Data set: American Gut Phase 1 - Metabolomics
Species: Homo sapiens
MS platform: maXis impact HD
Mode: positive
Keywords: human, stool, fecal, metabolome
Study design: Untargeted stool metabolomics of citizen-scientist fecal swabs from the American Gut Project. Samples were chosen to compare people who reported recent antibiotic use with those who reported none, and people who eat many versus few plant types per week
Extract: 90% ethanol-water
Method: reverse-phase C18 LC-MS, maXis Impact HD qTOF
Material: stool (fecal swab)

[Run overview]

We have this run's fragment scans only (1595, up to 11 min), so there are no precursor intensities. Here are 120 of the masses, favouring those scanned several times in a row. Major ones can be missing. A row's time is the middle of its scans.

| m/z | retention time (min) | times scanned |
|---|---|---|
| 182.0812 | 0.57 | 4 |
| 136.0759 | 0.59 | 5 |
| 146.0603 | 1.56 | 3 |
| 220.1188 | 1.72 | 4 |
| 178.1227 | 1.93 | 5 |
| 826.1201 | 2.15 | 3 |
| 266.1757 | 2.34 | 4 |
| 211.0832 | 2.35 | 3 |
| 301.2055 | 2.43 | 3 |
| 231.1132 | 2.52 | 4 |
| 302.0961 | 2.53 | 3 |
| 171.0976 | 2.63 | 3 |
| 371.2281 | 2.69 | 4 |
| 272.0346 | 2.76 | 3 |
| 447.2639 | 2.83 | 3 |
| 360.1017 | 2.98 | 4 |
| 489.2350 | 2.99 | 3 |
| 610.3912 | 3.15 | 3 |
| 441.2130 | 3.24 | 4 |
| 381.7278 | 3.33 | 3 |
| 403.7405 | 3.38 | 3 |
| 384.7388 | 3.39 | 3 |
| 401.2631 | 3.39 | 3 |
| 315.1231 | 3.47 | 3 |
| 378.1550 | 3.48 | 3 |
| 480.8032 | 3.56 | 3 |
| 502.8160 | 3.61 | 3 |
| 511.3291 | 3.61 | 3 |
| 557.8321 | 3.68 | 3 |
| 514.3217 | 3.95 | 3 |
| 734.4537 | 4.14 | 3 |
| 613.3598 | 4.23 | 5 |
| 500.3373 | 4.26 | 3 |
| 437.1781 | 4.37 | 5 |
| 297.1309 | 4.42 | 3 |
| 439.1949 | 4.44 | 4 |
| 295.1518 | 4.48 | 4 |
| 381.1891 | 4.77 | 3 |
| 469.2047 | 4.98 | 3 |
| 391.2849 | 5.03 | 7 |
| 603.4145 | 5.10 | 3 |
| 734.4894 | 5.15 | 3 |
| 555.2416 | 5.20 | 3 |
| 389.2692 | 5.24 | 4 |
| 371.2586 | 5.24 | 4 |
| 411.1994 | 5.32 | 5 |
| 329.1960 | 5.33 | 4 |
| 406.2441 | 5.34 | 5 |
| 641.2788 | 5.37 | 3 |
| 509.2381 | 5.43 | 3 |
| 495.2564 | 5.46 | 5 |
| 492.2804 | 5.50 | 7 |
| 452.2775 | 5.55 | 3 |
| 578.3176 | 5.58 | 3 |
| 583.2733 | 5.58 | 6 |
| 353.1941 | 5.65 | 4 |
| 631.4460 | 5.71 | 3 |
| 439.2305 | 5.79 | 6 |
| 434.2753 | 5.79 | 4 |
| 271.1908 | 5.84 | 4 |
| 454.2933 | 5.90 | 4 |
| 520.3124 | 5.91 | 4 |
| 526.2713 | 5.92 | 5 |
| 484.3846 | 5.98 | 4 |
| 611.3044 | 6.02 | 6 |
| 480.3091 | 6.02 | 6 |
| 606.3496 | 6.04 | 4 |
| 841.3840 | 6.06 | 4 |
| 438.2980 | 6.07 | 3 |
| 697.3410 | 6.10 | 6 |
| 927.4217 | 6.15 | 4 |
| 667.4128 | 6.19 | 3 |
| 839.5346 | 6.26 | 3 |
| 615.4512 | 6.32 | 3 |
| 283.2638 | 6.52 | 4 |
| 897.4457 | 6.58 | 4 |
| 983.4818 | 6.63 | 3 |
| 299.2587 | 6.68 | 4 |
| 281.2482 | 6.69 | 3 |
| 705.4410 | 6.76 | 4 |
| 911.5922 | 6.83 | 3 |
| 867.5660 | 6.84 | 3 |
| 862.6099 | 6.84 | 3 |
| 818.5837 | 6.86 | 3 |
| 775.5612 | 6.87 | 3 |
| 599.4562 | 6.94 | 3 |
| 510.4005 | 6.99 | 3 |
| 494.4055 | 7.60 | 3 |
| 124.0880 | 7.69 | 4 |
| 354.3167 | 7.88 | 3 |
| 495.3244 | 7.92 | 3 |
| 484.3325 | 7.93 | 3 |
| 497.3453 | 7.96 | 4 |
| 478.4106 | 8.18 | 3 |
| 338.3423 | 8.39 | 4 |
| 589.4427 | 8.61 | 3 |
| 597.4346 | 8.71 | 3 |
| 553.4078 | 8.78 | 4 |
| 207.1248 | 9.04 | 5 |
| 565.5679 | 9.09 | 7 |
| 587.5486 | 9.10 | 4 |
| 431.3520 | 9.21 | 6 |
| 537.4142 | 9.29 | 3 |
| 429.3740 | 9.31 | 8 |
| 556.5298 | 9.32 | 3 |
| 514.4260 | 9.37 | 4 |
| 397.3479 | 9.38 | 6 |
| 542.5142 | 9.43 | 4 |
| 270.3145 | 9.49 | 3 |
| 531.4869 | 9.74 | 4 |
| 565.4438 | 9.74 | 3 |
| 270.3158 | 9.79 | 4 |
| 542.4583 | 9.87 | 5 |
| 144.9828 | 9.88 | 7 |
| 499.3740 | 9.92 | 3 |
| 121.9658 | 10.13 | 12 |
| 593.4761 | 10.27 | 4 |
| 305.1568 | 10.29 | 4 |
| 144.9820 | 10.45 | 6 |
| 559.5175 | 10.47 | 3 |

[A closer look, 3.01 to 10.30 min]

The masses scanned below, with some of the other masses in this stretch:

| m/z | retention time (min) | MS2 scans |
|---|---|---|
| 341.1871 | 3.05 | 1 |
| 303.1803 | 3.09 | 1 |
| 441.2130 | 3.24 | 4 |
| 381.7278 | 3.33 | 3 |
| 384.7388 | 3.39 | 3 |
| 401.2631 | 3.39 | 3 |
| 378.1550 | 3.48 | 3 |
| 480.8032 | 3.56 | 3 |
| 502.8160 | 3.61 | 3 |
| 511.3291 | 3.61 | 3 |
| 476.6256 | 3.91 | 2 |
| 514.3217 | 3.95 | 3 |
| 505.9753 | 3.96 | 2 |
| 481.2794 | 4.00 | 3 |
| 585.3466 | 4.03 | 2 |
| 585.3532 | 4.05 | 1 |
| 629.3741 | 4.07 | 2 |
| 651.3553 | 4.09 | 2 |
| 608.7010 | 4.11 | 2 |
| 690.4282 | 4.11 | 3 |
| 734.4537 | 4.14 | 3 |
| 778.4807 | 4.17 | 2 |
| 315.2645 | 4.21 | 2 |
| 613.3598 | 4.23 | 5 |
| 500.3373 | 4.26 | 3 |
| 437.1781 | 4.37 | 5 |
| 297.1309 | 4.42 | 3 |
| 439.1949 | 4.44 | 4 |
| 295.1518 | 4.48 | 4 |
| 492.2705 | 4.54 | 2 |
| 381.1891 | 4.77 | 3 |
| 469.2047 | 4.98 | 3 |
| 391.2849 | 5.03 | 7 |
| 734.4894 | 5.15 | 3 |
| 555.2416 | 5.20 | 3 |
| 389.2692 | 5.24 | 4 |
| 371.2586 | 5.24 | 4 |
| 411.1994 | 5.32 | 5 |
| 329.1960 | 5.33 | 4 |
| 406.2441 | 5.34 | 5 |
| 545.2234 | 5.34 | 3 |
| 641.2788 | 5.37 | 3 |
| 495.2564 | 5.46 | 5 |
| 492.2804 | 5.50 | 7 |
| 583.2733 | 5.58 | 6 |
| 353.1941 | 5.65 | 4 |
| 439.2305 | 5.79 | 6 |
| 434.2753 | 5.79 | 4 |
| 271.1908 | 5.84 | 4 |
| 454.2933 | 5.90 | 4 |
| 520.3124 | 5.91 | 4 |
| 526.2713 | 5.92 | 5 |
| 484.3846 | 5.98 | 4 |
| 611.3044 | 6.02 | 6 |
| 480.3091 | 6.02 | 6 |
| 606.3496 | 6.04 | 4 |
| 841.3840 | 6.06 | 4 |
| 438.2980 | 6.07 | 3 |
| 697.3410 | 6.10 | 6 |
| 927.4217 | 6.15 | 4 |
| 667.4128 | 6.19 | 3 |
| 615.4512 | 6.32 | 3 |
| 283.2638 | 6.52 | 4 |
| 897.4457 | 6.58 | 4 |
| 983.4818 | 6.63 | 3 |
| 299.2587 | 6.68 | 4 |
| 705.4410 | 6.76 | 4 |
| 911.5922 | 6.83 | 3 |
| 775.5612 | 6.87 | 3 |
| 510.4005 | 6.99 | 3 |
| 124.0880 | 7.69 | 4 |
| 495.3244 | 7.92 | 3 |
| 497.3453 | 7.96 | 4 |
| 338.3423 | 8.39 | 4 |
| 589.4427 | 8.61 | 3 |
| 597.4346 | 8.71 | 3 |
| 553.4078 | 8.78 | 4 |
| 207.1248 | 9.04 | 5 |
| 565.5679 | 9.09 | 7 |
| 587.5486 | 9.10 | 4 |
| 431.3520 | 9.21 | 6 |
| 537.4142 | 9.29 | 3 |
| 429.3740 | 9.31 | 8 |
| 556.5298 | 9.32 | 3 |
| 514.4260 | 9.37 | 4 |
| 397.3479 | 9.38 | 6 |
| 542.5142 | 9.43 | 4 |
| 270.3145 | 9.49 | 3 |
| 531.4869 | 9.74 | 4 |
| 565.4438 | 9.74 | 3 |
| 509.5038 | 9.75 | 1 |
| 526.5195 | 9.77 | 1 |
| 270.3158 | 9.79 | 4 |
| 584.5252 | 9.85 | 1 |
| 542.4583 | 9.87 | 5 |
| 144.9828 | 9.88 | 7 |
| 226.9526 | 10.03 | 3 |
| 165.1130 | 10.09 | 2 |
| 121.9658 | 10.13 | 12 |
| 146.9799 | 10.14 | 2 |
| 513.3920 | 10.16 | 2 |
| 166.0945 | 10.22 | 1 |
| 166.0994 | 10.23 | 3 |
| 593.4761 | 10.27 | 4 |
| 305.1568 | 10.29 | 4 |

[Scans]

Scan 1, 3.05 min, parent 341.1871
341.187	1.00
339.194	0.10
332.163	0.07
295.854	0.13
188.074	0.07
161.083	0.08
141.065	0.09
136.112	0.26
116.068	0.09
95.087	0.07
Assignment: Tentative composition C20H25N2O3+. A better scan would help confirm this.

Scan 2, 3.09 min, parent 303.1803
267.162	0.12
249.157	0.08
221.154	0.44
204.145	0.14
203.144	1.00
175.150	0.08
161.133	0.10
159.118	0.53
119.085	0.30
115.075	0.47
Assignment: Tentative composition C15H27O6+. A better scan would help confirm this.
Peak assignments:
  115.075 = C6H11O2+
  119.085 = C9H11+
  161.133 = C12H17+
  203.144 = C14H19O+
  221.154 = C14H21O2+

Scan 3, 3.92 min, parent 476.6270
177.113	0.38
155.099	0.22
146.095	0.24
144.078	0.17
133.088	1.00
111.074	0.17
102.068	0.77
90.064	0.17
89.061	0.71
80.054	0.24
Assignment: Small ions: 146.095 C10H12N+.

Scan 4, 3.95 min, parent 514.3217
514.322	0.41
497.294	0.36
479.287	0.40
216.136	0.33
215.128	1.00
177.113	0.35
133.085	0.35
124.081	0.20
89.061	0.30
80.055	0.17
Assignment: C23H48NO11+; most likely C23H44O11 as [M+NH4]+. No structure assigned.
Candidates for C23H44O11 [M+NH4]+, with the chance of each:
  0.20 O=C(O)CCCCCCCC(=O)OCCOCCOCCOCCOCCOCCOCCO (in silico)
  0.80 other
Peak assignments:
  133.085 = C6H13O3+
  177.113 = C8H17O4+
  215.128 = C11H19O4+
  479.287 = C23H43O10+
  497.294 = C23H45O11+
  514.322 = precursor

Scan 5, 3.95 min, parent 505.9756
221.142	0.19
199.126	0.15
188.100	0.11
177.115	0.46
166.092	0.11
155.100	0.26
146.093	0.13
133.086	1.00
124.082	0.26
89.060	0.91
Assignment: Small ions: 133.086 C6H13O3+, 89.060 C4H9O2+.

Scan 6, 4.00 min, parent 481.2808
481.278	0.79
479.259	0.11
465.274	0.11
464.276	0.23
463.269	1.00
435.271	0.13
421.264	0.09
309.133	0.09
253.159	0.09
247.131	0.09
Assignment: Tentative composition C26H41O8+. Another ion of the same compound would help confirm this.
Peak assignments:
  247.131 = C15H19O3+
  253.159 = C18H21O+
  309.133 = C16H21O6+
  435.271 = C25H39O6+
  463.269 = C26H39O7+
  464.276 = C26H40O7+•
  481.278 = precursor

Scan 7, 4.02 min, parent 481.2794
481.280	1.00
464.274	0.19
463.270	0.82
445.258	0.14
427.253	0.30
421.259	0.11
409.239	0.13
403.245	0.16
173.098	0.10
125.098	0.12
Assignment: Tentative composition C26H41O8+. Another ion of the same compound would help confirm this.
Peak assignments:
  403.245 = C24H35O5+
  409.239 = C26H33O4+
  421.259 = C24H37O6+
  445.258 = C26H37O6+
  463.270 = C26H39O7+
  481.280 = precursor

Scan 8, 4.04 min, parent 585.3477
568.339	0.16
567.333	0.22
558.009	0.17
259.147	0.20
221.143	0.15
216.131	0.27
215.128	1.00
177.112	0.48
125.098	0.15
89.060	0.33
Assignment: C27H53O13+; most likely C27H52O13 as [M+H]+. No structure assigned. A better scan would help confirm this.
Candidates for C27H52O13 [M+H]+, with the chance of each:
  0.30 C#CCOCCOCCOCCOCCOCCOCCOCCOCCOCCOCCOCCOCCO
  0.70 other
Peak assignments:
  89.060 = C4H9O2+
  177.112 = C8H17O4+
  215.128 = C11H19O4+
  259.147 = C20H19+

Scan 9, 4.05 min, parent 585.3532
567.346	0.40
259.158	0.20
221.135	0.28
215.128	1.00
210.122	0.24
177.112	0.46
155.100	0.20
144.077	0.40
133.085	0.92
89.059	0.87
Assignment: Small ions: 89.059 C4H9O2+.

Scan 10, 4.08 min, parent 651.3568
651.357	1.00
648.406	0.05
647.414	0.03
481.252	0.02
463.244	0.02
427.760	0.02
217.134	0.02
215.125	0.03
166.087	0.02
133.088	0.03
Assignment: Tentative composition C29H56NaO14+. Another ion of the same compound would help confirm this.

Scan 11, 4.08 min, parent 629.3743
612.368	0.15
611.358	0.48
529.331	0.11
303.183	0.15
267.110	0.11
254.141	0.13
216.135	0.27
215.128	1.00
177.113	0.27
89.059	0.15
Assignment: Tentative composition C29H57O14+. A better scan would help confirm this.
Candidates for C29H56O14 [M+H]+, with the chance of each:
  0.24 C#CCOCCOCCOCCOCCOCCOCCOCCOCCOCCOCCOCCOCCOCCO
  0.76 other
Peak assignments:
  89.059 = C4H9O2+
  215.128 = C11H19O4+

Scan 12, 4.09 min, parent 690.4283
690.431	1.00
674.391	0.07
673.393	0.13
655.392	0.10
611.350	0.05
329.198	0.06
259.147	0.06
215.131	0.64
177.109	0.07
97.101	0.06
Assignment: Precursor loses H2O + NH3 to 655.392. Small ions: 97.101 C7H13+.

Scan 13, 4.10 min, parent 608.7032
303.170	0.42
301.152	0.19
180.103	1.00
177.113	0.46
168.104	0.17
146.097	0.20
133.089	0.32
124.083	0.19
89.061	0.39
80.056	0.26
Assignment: Small ions: 146.097 C10H12N+.

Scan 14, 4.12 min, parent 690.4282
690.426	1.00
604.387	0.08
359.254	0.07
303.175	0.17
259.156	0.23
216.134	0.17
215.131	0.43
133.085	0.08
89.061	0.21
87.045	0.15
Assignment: Composition C31H64NO15+; not identified further. A better scan would help confirm this.

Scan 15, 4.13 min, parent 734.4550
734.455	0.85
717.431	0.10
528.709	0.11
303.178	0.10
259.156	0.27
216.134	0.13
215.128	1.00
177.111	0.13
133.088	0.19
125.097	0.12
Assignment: Tentative composition C33H68NO16+. A better scan would help confirm this.
Peak assignments:
  125.097 = C8H13O+
  215.128 = C11H19O4+
  259.156 = C16H21NO2+•
  734.455 = precursor

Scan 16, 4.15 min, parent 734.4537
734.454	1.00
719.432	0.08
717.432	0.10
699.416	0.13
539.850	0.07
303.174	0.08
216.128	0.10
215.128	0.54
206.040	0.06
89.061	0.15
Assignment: Composition C33H68NO16+; not identified further. A better scan would help confirm this.

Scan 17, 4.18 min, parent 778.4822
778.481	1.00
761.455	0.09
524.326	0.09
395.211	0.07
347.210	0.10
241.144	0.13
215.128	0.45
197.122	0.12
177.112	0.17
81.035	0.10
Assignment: Composition C35H72NO17+; not identified further. A better scan would help confirm this.
Peak assignments:
  177.112 = C8H17O4+
  215.128 = C11H19O4+
  241.144 = C13H21O4+
  347.210 = C20H29NO4+•
  761.455 = C35H69O17+
  778.481 = precursor

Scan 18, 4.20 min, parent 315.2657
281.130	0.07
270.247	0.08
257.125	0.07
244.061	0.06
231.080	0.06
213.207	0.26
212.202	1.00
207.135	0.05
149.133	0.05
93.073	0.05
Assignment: Tentative composition C17H35N2O3+. A better scan would help confirm this.

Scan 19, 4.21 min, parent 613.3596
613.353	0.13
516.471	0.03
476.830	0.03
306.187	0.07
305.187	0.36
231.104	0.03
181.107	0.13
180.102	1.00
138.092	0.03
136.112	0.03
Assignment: Tentative composition C33H49N4O7+.
Peak assignments:
  180.102 = C10H14NO2+
  305.187 = C17H25N2O3+
  613.353 = precursor

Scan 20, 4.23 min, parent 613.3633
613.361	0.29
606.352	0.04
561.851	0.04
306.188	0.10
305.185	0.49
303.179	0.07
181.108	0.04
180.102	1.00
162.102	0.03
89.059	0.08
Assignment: Tentative composition C33H49N4O7+.
Peak assignments:
  180.102 = C10H14NO2+
  303.179 = C15H27O6+
  305.185 = C17H25N2O3+
  613.361 = precursor

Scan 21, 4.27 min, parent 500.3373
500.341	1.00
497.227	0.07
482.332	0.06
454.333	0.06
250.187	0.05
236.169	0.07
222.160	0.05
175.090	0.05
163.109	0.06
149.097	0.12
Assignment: Precursor loses CH2O2 to 454.333. Small ions: 149.097 C10H13O+.

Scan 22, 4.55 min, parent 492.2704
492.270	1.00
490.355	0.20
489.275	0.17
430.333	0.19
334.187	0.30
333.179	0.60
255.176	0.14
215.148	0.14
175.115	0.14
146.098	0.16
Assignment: Unassigned.

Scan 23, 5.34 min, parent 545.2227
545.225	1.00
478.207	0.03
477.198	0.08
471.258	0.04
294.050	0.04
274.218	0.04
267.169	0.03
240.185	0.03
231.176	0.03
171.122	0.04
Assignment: No annotation.

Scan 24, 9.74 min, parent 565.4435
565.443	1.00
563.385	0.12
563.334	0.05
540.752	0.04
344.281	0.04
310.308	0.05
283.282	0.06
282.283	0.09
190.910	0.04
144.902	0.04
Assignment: Tentative composition C32H62NaO6+. Another ion of the same compound would help confirm this.

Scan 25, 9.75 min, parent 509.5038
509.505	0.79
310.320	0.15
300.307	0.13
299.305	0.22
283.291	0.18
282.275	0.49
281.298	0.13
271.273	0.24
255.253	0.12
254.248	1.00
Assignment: Tentative composition C32H65N2O2+.
Candidates for C32H64N2O2 [M+H]+, with the chance of each:
  0.09 N-[2-(tetradecanoylamino)ethyl]hexadecanamide, CCCCCCCCCCCCCCCC(=O)NCCNC(=O)CCCCCCCCCCCCC
  0.05 N-[4-(tetradecanoylamino)butyl]tetradecanamide, CCCCCCCCCCCCCC(=O)NCCCCNC(=O)CCCCCCCCCCCCC
  0.86 other
Peak assignments:
  254.248 = C16H32NO+
  271.273 = C16H35N2O+
  299.305 = C18H39N2O+
  509.505 = precursor

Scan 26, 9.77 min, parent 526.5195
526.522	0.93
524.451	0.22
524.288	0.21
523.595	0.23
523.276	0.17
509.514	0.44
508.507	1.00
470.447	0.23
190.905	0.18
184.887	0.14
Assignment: Precursor loses H2O to 508.507. Candidate ion formulas, none certain: C33H68NO3+ 0.54. Top candidate: [M+H]+ of C33H67NO3.

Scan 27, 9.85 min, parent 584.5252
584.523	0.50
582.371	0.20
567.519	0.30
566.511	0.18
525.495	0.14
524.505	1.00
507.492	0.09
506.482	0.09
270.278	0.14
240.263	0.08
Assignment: A weak lead: Cer 35:1;O4, C35H69NO5, [M+H]+.
Peak assignments:
  270.278 = C17H36NO+
  524.505 = C33H66NO3+
  566.511 = C35H68NO4+
  584.523 = precursor

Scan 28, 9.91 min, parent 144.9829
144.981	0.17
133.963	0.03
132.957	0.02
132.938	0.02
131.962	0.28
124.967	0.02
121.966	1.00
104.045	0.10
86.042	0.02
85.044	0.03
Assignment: Likely inorganic or metal-containing ion.

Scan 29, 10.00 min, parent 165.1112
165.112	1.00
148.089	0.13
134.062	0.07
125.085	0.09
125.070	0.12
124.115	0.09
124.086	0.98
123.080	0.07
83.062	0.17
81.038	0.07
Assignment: Tentative composition C6H14N4Na+. A better scan would help confirm this.
Peak assignments:
  124.086 = C6H10N3+
  165.112 = precursor

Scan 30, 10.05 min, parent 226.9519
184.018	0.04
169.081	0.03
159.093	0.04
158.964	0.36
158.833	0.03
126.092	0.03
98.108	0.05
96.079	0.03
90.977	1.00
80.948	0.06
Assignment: Likely salt cluster ion.

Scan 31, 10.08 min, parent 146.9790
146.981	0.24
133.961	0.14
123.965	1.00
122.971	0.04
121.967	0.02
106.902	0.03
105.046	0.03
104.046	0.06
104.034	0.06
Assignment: Likely inorganic or metal-containing ion.

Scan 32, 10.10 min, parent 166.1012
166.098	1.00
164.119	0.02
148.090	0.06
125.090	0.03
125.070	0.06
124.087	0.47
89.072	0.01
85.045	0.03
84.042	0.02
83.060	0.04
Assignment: Precursor loses H2O to 148.090.

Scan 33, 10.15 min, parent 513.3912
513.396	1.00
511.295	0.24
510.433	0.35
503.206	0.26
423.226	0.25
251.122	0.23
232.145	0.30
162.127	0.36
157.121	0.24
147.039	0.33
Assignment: Tentative composition C33H53O4+. A better scan would help confirm this. Much of the strong signal is not assigned to this ion.

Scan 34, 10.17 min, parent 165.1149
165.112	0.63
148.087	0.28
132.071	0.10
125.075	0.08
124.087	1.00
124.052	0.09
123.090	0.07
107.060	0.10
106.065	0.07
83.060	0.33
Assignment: Precursor loses NH3 to 148.087. Small ions: 106.065 C7H8N+.

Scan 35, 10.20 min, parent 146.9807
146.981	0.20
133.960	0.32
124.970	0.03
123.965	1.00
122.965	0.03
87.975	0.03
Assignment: Likely inorganic or metal-containing ion.

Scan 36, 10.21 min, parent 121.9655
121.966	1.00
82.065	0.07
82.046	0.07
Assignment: Likely inorganic or metal-containing ion. A better scan would help confirm this.

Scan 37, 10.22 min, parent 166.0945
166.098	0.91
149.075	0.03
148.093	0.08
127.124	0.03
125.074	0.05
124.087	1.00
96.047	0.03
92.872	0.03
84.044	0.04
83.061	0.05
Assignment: C8H12N3O+; most likely C8H11N3O as [M+H]+. No structure assigned.
Candidates for C8H11N3O [M+H]+, with the chance of each:
  0.08 CC(=O)Nc1ccc(C)c(N)n1 (in silico)
  0.04 CC(=O)Nc1cc(C)cc(N)n1 (in silico)
  0.03 CC(=O)Nc1nc(N)ccc1C (in silico)
  0.85 other
Peak assignments:
  83.061 = C4H7N2+
  84.044 = C4H6NO+
  124.087 = C6H10N3+
  166.098 = precursor

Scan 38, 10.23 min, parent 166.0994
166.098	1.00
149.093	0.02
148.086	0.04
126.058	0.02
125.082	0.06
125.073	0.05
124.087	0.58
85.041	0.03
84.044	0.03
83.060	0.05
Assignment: Small ions: 83.060 C4H7N2+. Candidate ion formulas, none certain: C6H17NO2P+ 0.09.

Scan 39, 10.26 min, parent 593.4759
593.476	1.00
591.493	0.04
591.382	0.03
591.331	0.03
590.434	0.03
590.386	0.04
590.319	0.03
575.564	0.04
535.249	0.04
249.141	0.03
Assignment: Tentative composition C36H65O6+. A better scan would help confirm this.

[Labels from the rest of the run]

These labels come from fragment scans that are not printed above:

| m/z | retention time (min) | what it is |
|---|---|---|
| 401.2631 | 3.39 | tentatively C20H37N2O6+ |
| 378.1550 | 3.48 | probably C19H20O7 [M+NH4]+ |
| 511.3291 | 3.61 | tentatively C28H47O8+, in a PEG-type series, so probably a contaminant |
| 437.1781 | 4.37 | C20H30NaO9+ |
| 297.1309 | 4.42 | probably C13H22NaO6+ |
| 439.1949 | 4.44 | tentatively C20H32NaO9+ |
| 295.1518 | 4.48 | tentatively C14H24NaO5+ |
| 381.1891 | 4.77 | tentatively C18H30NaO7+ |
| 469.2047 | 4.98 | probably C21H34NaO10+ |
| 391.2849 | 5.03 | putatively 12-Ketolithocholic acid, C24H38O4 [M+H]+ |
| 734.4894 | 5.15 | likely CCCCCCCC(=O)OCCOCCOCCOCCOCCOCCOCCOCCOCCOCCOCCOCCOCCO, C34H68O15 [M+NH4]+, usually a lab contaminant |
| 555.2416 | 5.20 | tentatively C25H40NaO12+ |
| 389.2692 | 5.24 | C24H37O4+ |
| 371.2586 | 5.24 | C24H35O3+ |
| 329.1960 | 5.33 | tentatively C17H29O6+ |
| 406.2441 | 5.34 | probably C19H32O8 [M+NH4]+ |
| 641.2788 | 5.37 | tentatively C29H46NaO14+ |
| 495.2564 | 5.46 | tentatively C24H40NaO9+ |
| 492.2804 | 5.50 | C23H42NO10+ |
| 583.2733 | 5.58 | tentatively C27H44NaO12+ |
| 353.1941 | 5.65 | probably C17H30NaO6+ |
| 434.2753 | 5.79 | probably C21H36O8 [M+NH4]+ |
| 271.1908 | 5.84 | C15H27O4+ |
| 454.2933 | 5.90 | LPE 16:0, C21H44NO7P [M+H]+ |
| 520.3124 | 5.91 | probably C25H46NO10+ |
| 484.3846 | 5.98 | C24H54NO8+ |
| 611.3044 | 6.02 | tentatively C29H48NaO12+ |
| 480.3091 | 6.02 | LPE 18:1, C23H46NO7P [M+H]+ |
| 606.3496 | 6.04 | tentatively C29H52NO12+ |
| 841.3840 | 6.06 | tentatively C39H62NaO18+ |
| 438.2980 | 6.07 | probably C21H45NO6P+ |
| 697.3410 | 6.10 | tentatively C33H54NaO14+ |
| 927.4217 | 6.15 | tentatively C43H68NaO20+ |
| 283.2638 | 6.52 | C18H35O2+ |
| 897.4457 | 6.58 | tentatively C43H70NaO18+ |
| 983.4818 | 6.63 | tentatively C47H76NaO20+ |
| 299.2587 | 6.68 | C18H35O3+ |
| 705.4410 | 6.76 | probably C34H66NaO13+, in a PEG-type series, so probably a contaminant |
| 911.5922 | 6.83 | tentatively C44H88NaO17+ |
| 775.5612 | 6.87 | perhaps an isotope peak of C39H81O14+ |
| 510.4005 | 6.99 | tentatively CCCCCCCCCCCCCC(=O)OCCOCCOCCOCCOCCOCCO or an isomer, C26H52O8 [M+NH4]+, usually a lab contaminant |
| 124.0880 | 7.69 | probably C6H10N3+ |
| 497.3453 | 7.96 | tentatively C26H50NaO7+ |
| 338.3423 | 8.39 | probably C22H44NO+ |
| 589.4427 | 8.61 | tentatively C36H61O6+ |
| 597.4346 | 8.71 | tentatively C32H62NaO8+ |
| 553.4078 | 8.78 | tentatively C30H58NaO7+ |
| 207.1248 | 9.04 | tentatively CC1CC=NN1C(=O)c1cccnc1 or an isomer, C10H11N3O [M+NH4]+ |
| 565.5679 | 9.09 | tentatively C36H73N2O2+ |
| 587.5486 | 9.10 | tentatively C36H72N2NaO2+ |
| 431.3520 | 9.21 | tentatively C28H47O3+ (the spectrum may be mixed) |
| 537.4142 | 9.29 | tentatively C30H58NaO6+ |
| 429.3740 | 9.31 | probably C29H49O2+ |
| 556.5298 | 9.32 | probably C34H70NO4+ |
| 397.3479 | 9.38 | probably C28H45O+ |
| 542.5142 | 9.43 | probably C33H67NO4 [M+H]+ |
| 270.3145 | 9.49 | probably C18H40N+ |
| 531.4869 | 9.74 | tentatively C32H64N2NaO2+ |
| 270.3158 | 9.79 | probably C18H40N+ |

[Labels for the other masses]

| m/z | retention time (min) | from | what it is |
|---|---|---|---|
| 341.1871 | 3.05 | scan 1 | tentatively C20H25N2O3+ |
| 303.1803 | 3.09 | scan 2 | tentatively C15H27O6+ |
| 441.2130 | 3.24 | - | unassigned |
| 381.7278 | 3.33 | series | likely a PEG-type polymer or detergent, one of a series 44.026 Da apart in neutral mass |
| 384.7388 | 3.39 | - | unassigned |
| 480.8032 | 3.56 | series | likely a PEG-type polymer or detergent, one of a series 44.026 Da apart in neutral mass |
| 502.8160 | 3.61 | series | likely a PEG-type polymer or detergent, one of a series 44.026 Da apart in neutral mass |
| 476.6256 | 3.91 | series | likely a PEG-type polymer or detergent, one of a series 44.026 Da apart in neutral mass |
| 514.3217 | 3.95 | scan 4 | probably C23H44O11 [M+NH4]+ |
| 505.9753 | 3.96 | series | likely a PEG-type polymer or detergent, one of a series 44.026 Da apart in neutral mass |
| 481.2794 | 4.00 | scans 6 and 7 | tentatively C26H41O8+ |
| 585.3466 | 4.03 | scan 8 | probably C27H52O13 [M+H]+ |
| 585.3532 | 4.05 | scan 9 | unassigned |
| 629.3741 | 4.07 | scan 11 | tentatively C29H57O14+ |
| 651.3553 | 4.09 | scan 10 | tentatively C29H56NaO14+, in a PEG-type series, so probably a contaminant |
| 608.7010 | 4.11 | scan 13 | unassigned |
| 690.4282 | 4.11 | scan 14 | probably C31H64NO15+ |
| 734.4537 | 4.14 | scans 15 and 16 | tentatively C33H68NO16+ |
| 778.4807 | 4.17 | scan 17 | probably C35H72NO17+ |
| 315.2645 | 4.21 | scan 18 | tentatively C17H35N2O3+ |
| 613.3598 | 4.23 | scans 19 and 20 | tentatively C33H49N4O7+ |
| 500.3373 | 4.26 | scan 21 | unassigned |
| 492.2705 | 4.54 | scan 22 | unassigned |
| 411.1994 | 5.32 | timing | probably [M+Na]+ of the molecule that gives 406.2441 (C19H32O8) |
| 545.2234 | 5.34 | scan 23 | unassigned |
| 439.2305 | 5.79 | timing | probably [M+Na]+ of the molecule that gives 434.2753 (C21H36O8) |
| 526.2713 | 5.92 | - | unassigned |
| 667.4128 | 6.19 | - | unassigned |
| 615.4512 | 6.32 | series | likely a PEG-type polymer or detergent, one of a series 44.026 Da apart in neutral mass |
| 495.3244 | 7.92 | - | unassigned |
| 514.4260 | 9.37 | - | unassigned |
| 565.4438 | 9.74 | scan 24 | tentatively C32H62NaO6+ |
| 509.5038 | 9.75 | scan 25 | tentatively C32H65N2O2+ |
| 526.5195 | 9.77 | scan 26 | unassigned |
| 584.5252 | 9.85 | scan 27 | tentatively Cer 35:1;O4, C35H69NO5 [M+H]+ |
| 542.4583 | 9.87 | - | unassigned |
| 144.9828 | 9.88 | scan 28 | probably an inorganic or metal-containing ion |
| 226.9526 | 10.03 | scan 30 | probably a salt cluster ion |
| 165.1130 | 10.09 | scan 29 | tentatively C6H14N4Na+ |
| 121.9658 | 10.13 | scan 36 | probably an inorganic or metal-containing ion |
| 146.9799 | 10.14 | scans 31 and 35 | probably an inorganic or metal-containing ion |
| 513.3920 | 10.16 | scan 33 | tentatively C33H53O4+ (the spectrum may be mixed) |
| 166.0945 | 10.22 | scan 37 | probably C8H11N3O [M+H]+ |
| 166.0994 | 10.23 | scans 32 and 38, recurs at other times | unassigned (perhaps background, or a peak's tail) |
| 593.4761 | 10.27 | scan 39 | tentatively C36H65O6+ |
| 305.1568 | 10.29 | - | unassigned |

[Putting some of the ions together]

- At 5.34 min, 2 masses probably come from one molecule, C19H32O8: 406.2441 [M+NH4]+ and 411.1994 [M+Na]+.
- At 5.79 min, 2 masses probably come from one molecule, C21H36O8: 434.2753 [M+NH4]+ and 439.2305 [M+Na]+.